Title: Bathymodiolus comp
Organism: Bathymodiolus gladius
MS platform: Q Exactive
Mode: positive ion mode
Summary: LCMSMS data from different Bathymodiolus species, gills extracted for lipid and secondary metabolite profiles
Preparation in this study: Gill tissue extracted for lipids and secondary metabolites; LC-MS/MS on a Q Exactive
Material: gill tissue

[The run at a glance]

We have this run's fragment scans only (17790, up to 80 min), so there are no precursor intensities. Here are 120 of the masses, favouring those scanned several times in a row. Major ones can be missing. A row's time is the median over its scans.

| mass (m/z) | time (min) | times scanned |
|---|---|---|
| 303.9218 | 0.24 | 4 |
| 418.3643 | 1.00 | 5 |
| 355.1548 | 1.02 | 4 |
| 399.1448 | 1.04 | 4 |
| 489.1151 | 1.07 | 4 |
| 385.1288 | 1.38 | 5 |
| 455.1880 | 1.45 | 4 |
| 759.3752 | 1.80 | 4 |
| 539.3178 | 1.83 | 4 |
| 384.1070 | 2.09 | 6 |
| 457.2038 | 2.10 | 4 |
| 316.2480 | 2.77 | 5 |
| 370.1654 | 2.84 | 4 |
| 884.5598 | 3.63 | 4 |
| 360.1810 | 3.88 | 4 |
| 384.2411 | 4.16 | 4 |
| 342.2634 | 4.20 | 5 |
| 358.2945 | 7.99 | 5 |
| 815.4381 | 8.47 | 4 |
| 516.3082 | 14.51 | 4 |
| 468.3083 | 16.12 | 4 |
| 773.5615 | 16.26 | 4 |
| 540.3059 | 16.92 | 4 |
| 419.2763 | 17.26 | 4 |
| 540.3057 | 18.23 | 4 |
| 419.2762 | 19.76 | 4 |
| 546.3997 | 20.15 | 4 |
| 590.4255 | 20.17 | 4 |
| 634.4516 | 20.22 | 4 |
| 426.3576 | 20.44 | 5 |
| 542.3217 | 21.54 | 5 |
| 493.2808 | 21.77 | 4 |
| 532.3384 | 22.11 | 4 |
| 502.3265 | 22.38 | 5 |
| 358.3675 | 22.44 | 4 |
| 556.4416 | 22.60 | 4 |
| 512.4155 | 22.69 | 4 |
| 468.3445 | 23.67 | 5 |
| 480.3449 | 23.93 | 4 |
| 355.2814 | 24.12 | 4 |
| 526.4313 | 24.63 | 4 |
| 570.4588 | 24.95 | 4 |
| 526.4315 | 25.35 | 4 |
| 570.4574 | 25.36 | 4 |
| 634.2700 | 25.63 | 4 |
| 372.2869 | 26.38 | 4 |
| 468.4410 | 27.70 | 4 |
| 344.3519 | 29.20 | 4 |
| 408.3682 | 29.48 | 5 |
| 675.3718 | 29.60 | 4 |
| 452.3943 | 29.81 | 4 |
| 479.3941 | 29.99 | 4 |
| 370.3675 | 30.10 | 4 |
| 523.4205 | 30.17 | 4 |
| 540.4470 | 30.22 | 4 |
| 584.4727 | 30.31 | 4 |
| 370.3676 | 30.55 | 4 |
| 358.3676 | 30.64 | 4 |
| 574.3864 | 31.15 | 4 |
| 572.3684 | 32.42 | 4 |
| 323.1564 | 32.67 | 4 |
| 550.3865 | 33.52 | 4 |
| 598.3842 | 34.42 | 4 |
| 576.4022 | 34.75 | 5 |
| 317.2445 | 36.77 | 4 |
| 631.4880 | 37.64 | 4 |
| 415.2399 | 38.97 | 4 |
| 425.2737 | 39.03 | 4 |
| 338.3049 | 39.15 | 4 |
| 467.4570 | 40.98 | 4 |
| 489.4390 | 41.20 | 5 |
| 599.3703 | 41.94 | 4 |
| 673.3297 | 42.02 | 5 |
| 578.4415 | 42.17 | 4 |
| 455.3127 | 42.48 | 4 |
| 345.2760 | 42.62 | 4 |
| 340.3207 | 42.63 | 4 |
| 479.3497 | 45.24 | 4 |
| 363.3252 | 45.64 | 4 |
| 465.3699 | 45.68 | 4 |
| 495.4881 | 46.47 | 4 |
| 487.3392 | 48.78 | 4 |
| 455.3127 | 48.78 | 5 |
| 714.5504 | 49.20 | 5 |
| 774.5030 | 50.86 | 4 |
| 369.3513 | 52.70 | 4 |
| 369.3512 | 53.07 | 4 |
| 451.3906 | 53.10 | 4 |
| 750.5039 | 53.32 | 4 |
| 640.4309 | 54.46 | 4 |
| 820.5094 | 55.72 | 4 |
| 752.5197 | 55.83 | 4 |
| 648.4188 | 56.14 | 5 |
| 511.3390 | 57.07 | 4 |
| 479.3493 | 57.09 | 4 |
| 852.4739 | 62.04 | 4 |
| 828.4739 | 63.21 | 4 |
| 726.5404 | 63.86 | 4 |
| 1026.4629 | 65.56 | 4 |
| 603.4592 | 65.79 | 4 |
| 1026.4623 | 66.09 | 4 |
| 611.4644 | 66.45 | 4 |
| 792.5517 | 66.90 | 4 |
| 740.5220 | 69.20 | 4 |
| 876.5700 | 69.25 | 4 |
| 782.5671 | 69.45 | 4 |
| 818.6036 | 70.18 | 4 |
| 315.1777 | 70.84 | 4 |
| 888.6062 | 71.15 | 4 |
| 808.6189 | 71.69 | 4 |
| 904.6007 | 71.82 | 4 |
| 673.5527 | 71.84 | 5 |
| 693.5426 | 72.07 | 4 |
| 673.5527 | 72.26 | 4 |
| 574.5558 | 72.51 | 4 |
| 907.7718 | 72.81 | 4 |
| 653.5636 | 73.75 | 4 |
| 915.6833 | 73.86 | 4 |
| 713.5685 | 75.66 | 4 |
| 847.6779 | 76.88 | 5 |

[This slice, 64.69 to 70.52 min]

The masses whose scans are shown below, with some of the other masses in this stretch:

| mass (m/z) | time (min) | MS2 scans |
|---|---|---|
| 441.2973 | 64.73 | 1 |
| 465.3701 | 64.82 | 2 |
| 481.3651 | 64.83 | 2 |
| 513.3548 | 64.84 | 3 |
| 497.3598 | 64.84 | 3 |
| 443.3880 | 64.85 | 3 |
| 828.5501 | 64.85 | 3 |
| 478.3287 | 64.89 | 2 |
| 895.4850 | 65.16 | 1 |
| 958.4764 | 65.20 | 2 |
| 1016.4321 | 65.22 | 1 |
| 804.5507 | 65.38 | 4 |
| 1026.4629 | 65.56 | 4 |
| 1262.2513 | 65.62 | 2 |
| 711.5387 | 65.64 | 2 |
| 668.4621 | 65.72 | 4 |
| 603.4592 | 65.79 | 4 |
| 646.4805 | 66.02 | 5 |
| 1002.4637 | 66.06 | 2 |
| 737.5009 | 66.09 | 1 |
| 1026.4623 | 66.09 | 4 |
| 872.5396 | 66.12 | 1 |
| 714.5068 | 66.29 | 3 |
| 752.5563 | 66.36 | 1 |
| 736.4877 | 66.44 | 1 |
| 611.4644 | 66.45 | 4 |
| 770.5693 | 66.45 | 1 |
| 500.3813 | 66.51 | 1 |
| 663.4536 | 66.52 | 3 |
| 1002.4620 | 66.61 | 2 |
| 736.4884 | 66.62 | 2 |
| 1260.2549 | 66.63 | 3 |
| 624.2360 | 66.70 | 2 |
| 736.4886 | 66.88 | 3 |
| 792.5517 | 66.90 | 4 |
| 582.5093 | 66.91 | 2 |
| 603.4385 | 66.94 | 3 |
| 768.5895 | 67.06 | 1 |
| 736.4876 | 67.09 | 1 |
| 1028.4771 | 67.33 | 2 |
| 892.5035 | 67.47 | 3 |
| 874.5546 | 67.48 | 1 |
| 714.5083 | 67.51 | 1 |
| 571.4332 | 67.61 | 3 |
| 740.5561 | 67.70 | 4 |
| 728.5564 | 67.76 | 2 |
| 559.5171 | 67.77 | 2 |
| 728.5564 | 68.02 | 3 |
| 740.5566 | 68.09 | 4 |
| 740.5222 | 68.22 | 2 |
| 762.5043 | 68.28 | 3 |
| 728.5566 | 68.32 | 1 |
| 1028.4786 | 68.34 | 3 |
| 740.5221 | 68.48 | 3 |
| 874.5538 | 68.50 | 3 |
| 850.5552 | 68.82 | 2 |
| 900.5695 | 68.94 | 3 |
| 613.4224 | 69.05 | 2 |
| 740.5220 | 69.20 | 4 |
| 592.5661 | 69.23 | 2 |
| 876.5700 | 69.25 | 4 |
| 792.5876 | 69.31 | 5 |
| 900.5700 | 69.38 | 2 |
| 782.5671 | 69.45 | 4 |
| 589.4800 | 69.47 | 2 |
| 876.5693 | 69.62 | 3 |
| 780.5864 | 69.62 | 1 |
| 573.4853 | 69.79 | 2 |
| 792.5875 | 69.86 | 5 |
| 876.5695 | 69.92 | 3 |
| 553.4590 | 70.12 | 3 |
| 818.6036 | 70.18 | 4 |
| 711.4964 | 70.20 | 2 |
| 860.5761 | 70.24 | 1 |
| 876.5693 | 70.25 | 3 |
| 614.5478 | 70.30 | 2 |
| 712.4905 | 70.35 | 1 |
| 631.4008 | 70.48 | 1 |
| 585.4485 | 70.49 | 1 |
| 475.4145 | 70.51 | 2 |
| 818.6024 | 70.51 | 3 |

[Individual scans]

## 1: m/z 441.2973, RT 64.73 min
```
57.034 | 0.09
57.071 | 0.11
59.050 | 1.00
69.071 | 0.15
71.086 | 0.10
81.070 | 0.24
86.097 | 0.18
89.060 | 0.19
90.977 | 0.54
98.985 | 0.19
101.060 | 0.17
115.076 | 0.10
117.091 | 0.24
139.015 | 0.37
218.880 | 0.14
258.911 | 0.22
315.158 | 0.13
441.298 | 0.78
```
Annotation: By mass alone: 117.091 C6H13O2+, 115.076 C6H11O2+, 101.060 C5H9O2+, 89.060 C4H9O2+, 86.097 C5H12N+, 81.070 C6H9+, 71.086 C5H11+, 57.034 C3H5O+.

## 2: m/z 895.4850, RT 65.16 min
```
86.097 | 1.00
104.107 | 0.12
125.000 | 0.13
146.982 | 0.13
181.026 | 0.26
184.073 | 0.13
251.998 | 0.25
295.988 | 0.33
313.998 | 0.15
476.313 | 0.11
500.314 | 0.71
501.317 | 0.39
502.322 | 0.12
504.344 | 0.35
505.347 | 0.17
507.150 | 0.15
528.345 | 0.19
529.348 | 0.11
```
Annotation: By mass alone: 104.107 C5H14NO+, 86.097 C5H12N+.

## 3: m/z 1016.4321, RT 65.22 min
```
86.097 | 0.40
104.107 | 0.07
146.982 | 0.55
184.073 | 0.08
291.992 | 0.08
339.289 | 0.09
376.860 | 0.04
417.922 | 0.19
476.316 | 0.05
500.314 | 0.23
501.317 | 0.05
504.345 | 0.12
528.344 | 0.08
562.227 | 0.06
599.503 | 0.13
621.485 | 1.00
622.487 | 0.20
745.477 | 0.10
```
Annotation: By mass alone: 104.107 C5H14NO+, 86.097 C5H12N+.

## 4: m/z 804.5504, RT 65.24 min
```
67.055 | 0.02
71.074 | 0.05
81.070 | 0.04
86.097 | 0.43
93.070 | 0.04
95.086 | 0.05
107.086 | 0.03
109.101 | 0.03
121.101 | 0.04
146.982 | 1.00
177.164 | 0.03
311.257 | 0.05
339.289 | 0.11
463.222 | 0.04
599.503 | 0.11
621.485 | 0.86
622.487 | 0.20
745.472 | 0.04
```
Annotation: Ion C44H80NNaO8P+, likely [M+Na]+ of C44H80NO8P; structure open. Estimated probability 0.93. Likely class: Glycerophospholipids.
Annotated peaks: m/z 86.097 C5H12N+ | m/z 93.070 C7H9+ | m/z 95.086 C7H11+ | m/z 146.982 C2H5NaO4P+ | m/z 311.257 C17H36NaO3+ | m/z 339.289 C21H39O3+ | m/z 463.222 C23H37NaO6P+

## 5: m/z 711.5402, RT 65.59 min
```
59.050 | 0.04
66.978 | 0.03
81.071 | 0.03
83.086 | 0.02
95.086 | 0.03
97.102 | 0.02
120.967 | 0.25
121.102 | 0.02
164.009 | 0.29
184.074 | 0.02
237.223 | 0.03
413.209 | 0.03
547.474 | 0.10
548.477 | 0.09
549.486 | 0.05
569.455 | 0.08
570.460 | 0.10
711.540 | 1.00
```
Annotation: By mass alone: 121.102 C9H13+, 97.102 C7H13+, 95.086 C7H11+.

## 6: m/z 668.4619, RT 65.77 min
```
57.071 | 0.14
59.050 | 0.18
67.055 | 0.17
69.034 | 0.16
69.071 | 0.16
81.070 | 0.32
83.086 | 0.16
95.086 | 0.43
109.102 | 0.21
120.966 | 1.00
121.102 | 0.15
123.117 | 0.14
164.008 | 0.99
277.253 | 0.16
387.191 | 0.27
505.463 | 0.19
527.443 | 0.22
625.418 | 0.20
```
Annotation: Composition C35H68NNaO7P+; not identified further. Estimated probability 0.96.
Annotated peaks: m/z 57.071 C4H9+ | m/z 59.050 C3H7O+ | m/z 67.055 C5H7+ | m/z 69.034 C4H5O+ | m/z 69.071 C5H9+ | m/z 81.070 C6H9+ | m/z 83.086 C6H11+ | m/z 95.086 C7H11+ | m/z 109.102 C8H13+ | m/z 121.102 C9H13+ | m/z 123.117 C9H15+ | m/z 164.008 C2H8NNaO4P+ | m/z 277.253 C19H33O+ | m/z 387.191 C17H33NaO6P+ | m/z 505.463 C33H61O3+ | m/z 527.443 C33H60NaO3+

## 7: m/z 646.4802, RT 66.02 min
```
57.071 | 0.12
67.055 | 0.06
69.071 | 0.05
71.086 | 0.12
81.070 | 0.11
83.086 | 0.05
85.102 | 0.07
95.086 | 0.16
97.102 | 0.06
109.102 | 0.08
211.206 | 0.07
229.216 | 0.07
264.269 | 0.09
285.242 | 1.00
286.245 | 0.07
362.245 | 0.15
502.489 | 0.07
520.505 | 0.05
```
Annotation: Ion formula probably C35H69NO7P+. Estimated probability 0.74.
Annotated peaks: m/z 57.071 C4H9+ | m/z 67.055 C5H7+ | m/z 69.071 C5H9+ | m/z 71.086 C5H11+ | m/z 81.070 C6H9+ | m/z 83.086 C6H11+ | m/z 85.102 C6H13+ | m/z 95.086 C7H11+ | m/z 97.102 C7H13+ | m/z 109.102 C8H13+ | m/z 211.206 C14H27O+ | m/z 229.216 C14H29O2+ | m/z 264.269 C18H34N+ | m/z 285.242 C17H33O3+

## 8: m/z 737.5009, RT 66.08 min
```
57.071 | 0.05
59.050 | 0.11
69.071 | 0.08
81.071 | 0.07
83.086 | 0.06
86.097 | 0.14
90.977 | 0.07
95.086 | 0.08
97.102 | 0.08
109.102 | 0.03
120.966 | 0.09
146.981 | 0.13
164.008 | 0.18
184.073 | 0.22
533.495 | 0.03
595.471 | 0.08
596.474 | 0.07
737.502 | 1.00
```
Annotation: By mass alone: 109.102 C8H13+, 97.102 C7H13+, 95.086 C7H11+, 86.097 C5H12N+, 83.086 C6H11+, 81.071 C6H9+, 69.071 C5H9+.

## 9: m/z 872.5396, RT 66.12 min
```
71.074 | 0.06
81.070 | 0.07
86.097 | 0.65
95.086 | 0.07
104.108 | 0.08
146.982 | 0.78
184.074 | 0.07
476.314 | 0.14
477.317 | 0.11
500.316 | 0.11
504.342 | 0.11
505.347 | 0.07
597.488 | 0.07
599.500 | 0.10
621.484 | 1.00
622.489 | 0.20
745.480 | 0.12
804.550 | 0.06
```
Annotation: By mass alone: 104.108 C5H14NO+, 95.086 C7H11+, 86.097 C5H12N+, 81.070 C6H9+.

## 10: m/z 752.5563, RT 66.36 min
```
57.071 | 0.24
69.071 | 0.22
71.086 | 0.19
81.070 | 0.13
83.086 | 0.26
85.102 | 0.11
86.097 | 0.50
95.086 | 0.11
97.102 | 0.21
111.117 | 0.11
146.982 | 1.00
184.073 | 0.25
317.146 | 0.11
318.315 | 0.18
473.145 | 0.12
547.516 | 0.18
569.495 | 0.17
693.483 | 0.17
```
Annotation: Ion formula probably C41H80NNaO7P+. Estimated probability 0.58. Likely class: Glycerophospholipids.
Annotated peaks: m/z 57.071 C4H9+ | m/z 69.071 C5H9+ | m/z 71.086 C5H11+ | m/z 81.070 C6H9+ | m/z 83.086 C6H11+ | m/z 85.102 C6H13+ | m/z 86.097 C5H12N+ | m/z 95.086 C7H11+ | m/z 97.102 C7H13+ | m/z 111.117 C8H15+ | m/z 146.982 C2H5NaO4P+ | m/z 318.315 C20H41NNa+ | m/z 569.495 C38H65O3+ | m/z 693.483 C38H71NaO7P+ loss of C3H9N

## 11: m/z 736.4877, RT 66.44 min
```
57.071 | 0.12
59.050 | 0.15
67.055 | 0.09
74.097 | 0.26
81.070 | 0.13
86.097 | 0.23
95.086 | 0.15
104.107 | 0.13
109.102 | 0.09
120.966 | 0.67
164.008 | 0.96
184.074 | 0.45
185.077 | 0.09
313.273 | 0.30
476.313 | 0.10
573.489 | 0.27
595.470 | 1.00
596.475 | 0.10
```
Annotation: Composition C39H72NNaO8P+; not identified further. Estimated probability 0.93.
Annotated peaks: m/z 57.071 C4H9+ | m/z 59.050 C3H7O+ | m/z 67.055 C5H7+ | m/z 74.097 C4H12N+ | m/z 81.070 C6H9+ | m/z 86.097 C5H12N+ | m/z 95.086 C7H11+ | m/z 104.107 C5H14NO+ | m/z 109.102 C8H13+ | m/z 164.008 C2H8NNaO4P+ | m/z 476.313 C22H48NNaO6P+ | m/z 573.489 C37H65O4+ | m/z 595.470 C37H64NaO4+

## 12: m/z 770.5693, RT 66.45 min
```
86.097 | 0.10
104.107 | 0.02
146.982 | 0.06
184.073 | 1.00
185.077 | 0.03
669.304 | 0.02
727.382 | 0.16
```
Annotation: Ion C43H81NO8P+, likely [M+H]+ of C43H80NO8P; structure open. Estimated probability 0.96.
Annotated peaks: m/z 86.097 C5H12N+ | m/z 184.073 C5H15NO4P+

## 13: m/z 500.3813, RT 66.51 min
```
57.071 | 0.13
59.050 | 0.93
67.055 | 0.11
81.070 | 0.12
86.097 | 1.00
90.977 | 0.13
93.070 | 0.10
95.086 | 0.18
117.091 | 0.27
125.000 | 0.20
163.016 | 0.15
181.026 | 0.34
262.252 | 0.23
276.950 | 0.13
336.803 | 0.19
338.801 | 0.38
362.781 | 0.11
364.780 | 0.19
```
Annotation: Ion formula probably C24H54NO9+. Estimated probability 0.79.
Annotated peaks: m/z 57.071 C4H9+ | m/z 59.050 C3H7O+ | m/z 67.055 C5H7+ | m/z 81.070 C6H9+ | m/z 93.070 C7H9+ | m/z 95.086 C7H11+ | m/z 117.091 C6H13O2+

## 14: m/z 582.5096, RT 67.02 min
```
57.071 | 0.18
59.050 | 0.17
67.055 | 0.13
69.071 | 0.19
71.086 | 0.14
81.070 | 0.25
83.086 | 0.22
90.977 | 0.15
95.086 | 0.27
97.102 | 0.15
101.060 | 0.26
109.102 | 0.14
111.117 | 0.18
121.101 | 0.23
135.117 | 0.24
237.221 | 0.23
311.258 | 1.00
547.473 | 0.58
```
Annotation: Composition C35H68NO5+; not identified further. Estimated probability 1.00.
Annotated peaks: m/z 57.071 C4H9+ | m/z 59.050 C3H7O+ | m/z 67.055 C5H7+ | m/z 69.071 C5H9+ | m/z 71.086 C5H11+ | m/z 81.070 C6H9+ | m/z 83.086 C6H11+ | m/z 95.086 C7H11+ | m/z 97.102 C7H13+ | m/z 101.060 C5H9O2+ | m/z 109.102 C8H13+ | m/z 111.117 C8H15+ | m/z 121.101 C9H13+ | m/z 135.117 C10H15+ | m/z 237.221 C16H29O+ | m/z 311.258 C19H35O3+ | m/z 547.473 C35H63O4+ loss of H2O + NH3

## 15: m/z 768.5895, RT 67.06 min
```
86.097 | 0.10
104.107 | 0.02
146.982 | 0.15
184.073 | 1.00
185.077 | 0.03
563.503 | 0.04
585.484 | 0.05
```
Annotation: Composition C44H83NO7P+; not identified further. Estimated probability 0.96.
Annotated peaks: m/z 86.097 C5H12N+ | m/z 184.073 C5H15NO4P+

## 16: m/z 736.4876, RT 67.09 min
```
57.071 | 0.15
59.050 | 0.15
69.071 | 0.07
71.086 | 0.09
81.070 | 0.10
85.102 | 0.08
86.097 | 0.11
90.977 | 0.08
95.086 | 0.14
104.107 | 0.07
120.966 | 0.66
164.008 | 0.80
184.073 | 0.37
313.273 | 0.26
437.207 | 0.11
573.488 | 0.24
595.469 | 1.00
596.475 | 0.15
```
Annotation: Composition C39H72NNaO8P+; not identified further. Estimated probability 0.93.
Annotated peaks: m/z 57.071 C4H9+ | m/z 59.050 C3H7O+ | m/z 69.071 C5H9+ | m/z 71.086 C5H11+ | m/z 81.070 C6H9+ | m/z 85.102 C6H13+ | m/z 86.097 C5H12N+ | m/z 95.086 C7H11+ | m/z 104.107 C5H14NO+ | m/z 164.008 C2H8NNaO4P+ | m/z 313.273 C19H37O3+ | m/z 437.207 C21H35NaO6P+ | m/z 595.469 C37H64NaO4+

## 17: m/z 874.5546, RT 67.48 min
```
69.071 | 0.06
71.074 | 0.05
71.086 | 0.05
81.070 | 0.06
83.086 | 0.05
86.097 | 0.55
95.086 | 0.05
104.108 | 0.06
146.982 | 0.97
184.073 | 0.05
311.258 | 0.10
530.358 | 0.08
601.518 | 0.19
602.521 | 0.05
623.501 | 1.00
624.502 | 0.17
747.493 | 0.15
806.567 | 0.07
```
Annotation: By mass alone: 104.108 C5H14NO+, 86.097 C5H12N+, 81.070 C6H9+, 69.071 C5H9+.

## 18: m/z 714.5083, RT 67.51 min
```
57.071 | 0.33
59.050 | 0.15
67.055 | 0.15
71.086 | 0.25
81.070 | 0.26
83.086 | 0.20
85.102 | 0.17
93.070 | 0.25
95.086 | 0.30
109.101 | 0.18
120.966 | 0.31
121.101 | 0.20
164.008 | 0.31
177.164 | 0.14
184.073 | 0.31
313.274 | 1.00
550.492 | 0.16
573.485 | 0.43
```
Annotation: Composition C39H73NO8P+; not identified further. Estimated probability 0.99.
Annotated peaks: m/z 57.071 C4H9+ | m/z 59.050 C3H7O+ | m/z 67.055 C5H7+ | m/z 71.086 C5H11+ | m/z 81.070 C6H9+ | m/z 83.086 C6H11+ | m/z 85.102 C6H13+ | m/z 93.070 C7H9+ | m/z 95.086 C7H11+ | m/z 109.101 C8H13+ | m/z 121.101 C9H13+ | m/z 177.164 C13H21+ | m/z 184.073 C5H15NO4P+ | m/z 313.274 C19H37O3+

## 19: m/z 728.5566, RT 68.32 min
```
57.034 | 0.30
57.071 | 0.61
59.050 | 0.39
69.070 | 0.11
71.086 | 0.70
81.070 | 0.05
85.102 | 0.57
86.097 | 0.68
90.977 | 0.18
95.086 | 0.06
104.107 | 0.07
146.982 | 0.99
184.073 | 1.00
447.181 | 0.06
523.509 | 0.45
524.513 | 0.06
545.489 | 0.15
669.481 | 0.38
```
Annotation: Composition C39H80NNaO7P+; not identified further. Estimated probability 0.95. Likely class: Glycerophospholipids.
Annotated peaks: m/z 57.034 C3H5O+ | m/z 57.071 C4H9+ | m/z 59.050 C3H7O+ | m/z 69.070 C5H9+ | m/z 71.086 C5H11+ | m/z 81.070 C6H9+ | m/z 85.102 C6H13+ | m/z 86.097 C5H12N+ | m/z 95.086 C7H11+ | m/z 104.107 C5H14NO+ | m/z 146.982 C2H5NaO4P+ | m/z 523.509 C34H67O3+

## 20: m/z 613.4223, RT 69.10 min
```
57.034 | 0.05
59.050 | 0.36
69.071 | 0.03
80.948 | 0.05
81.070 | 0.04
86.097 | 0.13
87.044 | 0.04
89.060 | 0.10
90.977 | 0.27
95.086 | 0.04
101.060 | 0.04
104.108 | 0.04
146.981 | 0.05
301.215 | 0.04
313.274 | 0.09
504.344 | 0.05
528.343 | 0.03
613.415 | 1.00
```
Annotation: By mass alone: 101.060 C5H9O2+, 95.086 C7H11+, 89.060 C4H9O2+, 87.044 C4H7O2+, 86.097 C5H12N+, 81.070 C6H9+, 69.071 C5H9+, 57.034 C3H5O+.

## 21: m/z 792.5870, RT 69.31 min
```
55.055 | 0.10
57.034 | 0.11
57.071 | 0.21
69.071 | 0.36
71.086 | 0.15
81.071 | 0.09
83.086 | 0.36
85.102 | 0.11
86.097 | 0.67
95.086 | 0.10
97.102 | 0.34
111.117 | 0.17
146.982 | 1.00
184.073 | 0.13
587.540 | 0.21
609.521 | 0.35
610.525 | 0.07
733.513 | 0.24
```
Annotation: Ion C44H84NNaO7P+; neutral C44H84NO7P, RDBE 4; structure open.
Annotated peaks: m/z 55.055 C4H7+ | m/z 57.034 C3H5O+ | m/z 57.071 C4H9+ | m/z 69.071 C5H9+ | m/z 71.086 C5H11+ | m/z 81.071 C6H9+ | m/z 83.086 C6H11+ | m/z 85.102 C6H13+ | m/z 86.097 C5H12N+ | m/z 95.086 C7H11+ | m/z 97.102 C7H13+ | m/z 111.117 C8H15+ | m/z 146.982 C2H5NaO4P+

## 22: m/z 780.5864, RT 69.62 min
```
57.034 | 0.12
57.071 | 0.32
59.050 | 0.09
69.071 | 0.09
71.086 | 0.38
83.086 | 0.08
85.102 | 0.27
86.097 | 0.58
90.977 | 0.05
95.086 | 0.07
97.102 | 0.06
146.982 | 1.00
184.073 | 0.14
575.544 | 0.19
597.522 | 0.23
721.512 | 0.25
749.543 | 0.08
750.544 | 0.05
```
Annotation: Formula C43H84NO7P ([M+Na]+), rings plus double bonds: 3. No structure assigned.
Annotated peaks: m/z 57.034 C3H5O+ | m/z 57.071 C4H9+ | m/z 59.050 C3H7O+ | m/z 69.071 C5H9+ | m/z 71.086 C5H11+ | m/z 83.086 C6H11+ | m/z 85.102 C6H13+ | m/z 86.097 C5H12N+ | m/z 95.086 C7H11+ | m/z 97.102 C7H13+ | m/z 146.982 C2H5NaO4P+ | m/z 597.522 C38H70NaO3+ | m/z 750.544 C41H78NNaO7P+ loss of C2H6

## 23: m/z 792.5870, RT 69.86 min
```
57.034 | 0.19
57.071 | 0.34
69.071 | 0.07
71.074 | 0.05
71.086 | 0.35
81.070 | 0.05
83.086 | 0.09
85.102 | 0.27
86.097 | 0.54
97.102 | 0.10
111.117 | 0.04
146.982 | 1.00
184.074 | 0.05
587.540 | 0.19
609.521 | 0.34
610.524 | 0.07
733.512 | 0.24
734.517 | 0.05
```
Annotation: Formula C44H84NO7P ([M+Na]+), rings plus double bonds: 4. No structure assigned.
Annotated peaks: m/z 57.034 C3H5O+ | m/z 57.071 C4H9+ | m/z 69.071 C5H9+ | m/z 71.086 C5H11+ | m/z 81.070 C6H9+ | m/z 83.086 C6H11+ | m/z 85.102 C6H13+ | m/z 86.097 C5H12N+ | m/z 97.102 C7H13+ | m/z 111.117 C8H15+ | m/z 146.982 C2H5NaO4P+

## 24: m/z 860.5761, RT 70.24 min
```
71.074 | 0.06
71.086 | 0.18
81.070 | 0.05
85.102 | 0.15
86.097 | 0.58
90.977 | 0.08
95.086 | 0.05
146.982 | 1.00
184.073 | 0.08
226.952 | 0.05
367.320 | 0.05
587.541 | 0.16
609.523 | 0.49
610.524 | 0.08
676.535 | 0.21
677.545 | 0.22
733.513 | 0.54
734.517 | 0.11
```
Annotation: By mass alone: 95.086 C7H11+, 86.097 C5H12N+, 85.102 C6H13+, 81.070 C6H9+, 71.086 C5H11+.

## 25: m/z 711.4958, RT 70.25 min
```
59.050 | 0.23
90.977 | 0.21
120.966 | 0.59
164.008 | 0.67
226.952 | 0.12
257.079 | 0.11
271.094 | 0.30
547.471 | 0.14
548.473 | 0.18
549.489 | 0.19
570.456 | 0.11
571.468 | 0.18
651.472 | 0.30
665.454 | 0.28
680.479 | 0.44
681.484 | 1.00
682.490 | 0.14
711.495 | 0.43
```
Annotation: Neutral losses: C2H6O to 665.454.

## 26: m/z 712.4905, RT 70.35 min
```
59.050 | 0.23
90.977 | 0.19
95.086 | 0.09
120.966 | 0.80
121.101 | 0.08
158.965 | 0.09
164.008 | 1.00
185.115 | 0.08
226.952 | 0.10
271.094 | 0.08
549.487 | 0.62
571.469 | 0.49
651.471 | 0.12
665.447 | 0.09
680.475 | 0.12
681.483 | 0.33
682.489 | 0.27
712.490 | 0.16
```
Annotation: Ion C37H72NNaO8P+, likely [M+Na]+ of C37H72NO8P; structure open.

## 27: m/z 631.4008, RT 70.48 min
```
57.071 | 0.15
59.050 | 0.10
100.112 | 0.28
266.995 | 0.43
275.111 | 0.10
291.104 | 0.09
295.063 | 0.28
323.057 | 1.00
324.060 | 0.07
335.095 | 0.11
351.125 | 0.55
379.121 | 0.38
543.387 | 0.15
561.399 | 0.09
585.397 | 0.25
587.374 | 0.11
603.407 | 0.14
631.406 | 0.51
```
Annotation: Neutral losses: CO to 603.407, CH2O2 to 585.397. By mass alone: 100.112 C6H14N+.

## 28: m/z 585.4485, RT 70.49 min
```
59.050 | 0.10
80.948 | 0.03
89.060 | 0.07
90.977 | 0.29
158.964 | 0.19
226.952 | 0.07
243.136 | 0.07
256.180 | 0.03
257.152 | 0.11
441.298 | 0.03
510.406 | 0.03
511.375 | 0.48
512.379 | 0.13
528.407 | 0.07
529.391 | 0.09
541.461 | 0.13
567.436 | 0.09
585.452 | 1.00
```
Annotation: Neutral losses: CO2 to 541.461. By mass alone: 89.060 C4H9O2+, 59.050 C3H7O+.

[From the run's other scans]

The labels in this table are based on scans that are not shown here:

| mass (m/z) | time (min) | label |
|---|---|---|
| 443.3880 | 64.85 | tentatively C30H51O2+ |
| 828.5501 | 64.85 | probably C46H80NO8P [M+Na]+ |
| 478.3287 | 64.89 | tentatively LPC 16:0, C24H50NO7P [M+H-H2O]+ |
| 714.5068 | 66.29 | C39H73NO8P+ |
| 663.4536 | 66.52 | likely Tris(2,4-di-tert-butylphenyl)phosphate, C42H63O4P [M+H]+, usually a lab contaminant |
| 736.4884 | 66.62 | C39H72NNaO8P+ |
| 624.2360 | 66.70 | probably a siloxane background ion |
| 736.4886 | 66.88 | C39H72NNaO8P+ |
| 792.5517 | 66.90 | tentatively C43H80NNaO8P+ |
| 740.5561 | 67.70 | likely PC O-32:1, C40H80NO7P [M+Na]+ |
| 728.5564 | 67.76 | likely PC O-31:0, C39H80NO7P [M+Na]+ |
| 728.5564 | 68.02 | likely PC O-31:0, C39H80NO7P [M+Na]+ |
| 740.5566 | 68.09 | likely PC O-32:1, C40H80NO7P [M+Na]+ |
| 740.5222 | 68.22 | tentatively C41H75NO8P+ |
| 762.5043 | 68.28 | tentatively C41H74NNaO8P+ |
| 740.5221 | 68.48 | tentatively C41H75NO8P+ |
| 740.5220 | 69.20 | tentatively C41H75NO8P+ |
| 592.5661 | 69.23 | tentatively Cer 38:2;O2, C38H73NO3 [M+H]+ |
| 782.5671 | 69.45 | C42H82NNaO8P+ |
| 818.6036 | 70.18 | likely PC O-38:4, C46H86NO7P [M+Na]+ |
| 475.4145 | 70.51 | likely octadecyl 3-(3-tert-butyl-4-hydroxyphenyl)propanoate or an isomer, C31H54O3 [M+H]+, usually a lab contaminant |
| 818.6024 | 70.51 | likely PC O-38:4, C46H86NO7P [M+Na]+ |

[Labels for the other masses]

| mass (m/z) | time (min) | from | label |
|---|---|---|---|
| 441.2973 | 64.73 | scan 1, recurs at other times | unlabelled (perhaps background, or a peak's tail) |
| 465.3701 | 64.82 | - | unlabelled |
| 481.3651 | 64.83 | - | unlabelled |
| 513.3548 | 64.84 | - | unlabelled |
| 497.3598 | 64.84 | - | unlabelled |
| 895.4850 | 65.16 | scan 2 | unlabelled |
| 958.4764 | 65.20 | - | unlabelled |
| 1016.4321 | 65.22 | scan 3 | unlabelled |
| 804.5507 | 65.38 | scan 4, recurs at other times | probably C44H80NO8P [M+Na]+ (perhaps background, or a peak's tail) |
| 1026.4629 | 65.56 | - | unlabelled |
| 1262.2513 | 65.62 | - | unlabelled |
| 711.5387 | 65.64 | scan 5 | unlabelled |
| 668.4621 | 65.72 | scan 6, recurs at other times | C35H68NNaO7P+ (perhaps background, or a peak's tail) |
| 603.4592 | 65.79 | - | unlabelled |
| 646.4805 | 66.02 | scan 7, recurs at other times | tentatively C35H69NO7P+ (perhaps background, or a peak's tail) |
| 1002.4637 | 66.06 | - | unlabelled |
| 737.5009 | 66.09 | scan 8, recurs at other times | unlabelled (perhaps background, or a peak's tail) |
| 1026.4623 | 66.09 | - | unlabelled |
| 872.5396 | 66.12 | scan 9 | unlabelled |
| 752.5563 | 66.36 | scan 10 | tentatively C41H80NNaO7P+ |
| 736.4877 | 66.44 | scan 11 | C39H72NNaO8P+ |
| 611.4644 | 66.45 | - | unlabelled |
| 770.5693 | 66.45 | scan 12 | probably C43H80NO8P [M+H]+ |
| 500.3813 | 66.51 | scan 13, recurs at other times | tentatively C24H54NO9+ (perhaps background, or a peak's tail) |
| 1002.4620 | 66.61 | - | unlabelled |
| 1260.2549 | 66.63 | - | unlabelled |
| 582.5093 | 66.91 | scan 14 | C35H68NO5+ |
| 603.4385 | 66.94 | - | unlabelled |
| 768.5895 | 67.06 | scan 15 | C44H83NO7P+ |
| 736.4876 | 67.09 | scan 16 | C39H72NNaO8P+ |
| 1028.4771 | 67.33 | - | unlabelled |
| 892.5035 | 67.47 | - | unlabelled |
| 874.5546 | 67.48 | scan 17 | unlabelled |
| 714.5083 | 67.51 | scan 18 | C39H73NO8P+ |
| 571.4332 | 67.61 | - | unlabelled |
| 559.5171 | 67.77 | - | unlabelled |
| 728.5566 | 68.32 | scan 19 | C39H80NNaO7P+ |
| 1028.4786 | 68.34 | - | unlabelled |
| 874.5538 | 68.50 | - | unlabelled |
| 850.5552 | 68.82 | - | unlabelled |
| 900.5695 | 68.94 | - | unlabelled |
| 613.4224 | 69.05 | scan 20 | unlabelled |
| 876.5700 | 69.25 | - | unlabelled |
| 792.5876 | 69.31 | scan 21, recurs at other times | C44H84NNaO7P+ (perhaps background, or a peak's tail) |
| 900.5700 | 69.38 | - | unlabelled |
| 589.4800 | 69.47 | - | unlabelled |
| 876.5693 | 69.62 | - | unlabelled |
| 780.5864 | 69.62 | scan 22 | probably C43H84NO7P [M+Na]+ |
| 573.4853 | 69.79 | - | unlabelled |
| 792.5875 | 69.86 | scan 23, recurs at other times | probably C44H84NO7P [M+Na]+ (perhaps background, or a peak's tail) |
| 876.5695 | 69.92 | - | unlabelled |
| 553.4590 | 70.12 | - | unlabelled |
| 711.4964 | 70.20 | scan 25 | unlabelled |
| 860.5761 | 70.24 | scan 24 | unlabelled |
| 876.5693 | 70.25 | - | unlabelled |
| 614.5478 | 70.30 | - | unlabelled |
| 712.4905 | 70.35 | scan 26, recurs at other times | probably C37H72NO8P [M+Na]+ (perhaps background, or a peak's tail) |
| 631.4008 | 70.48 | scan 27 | unlabelled |
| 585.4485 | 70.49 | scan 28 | unlabelled |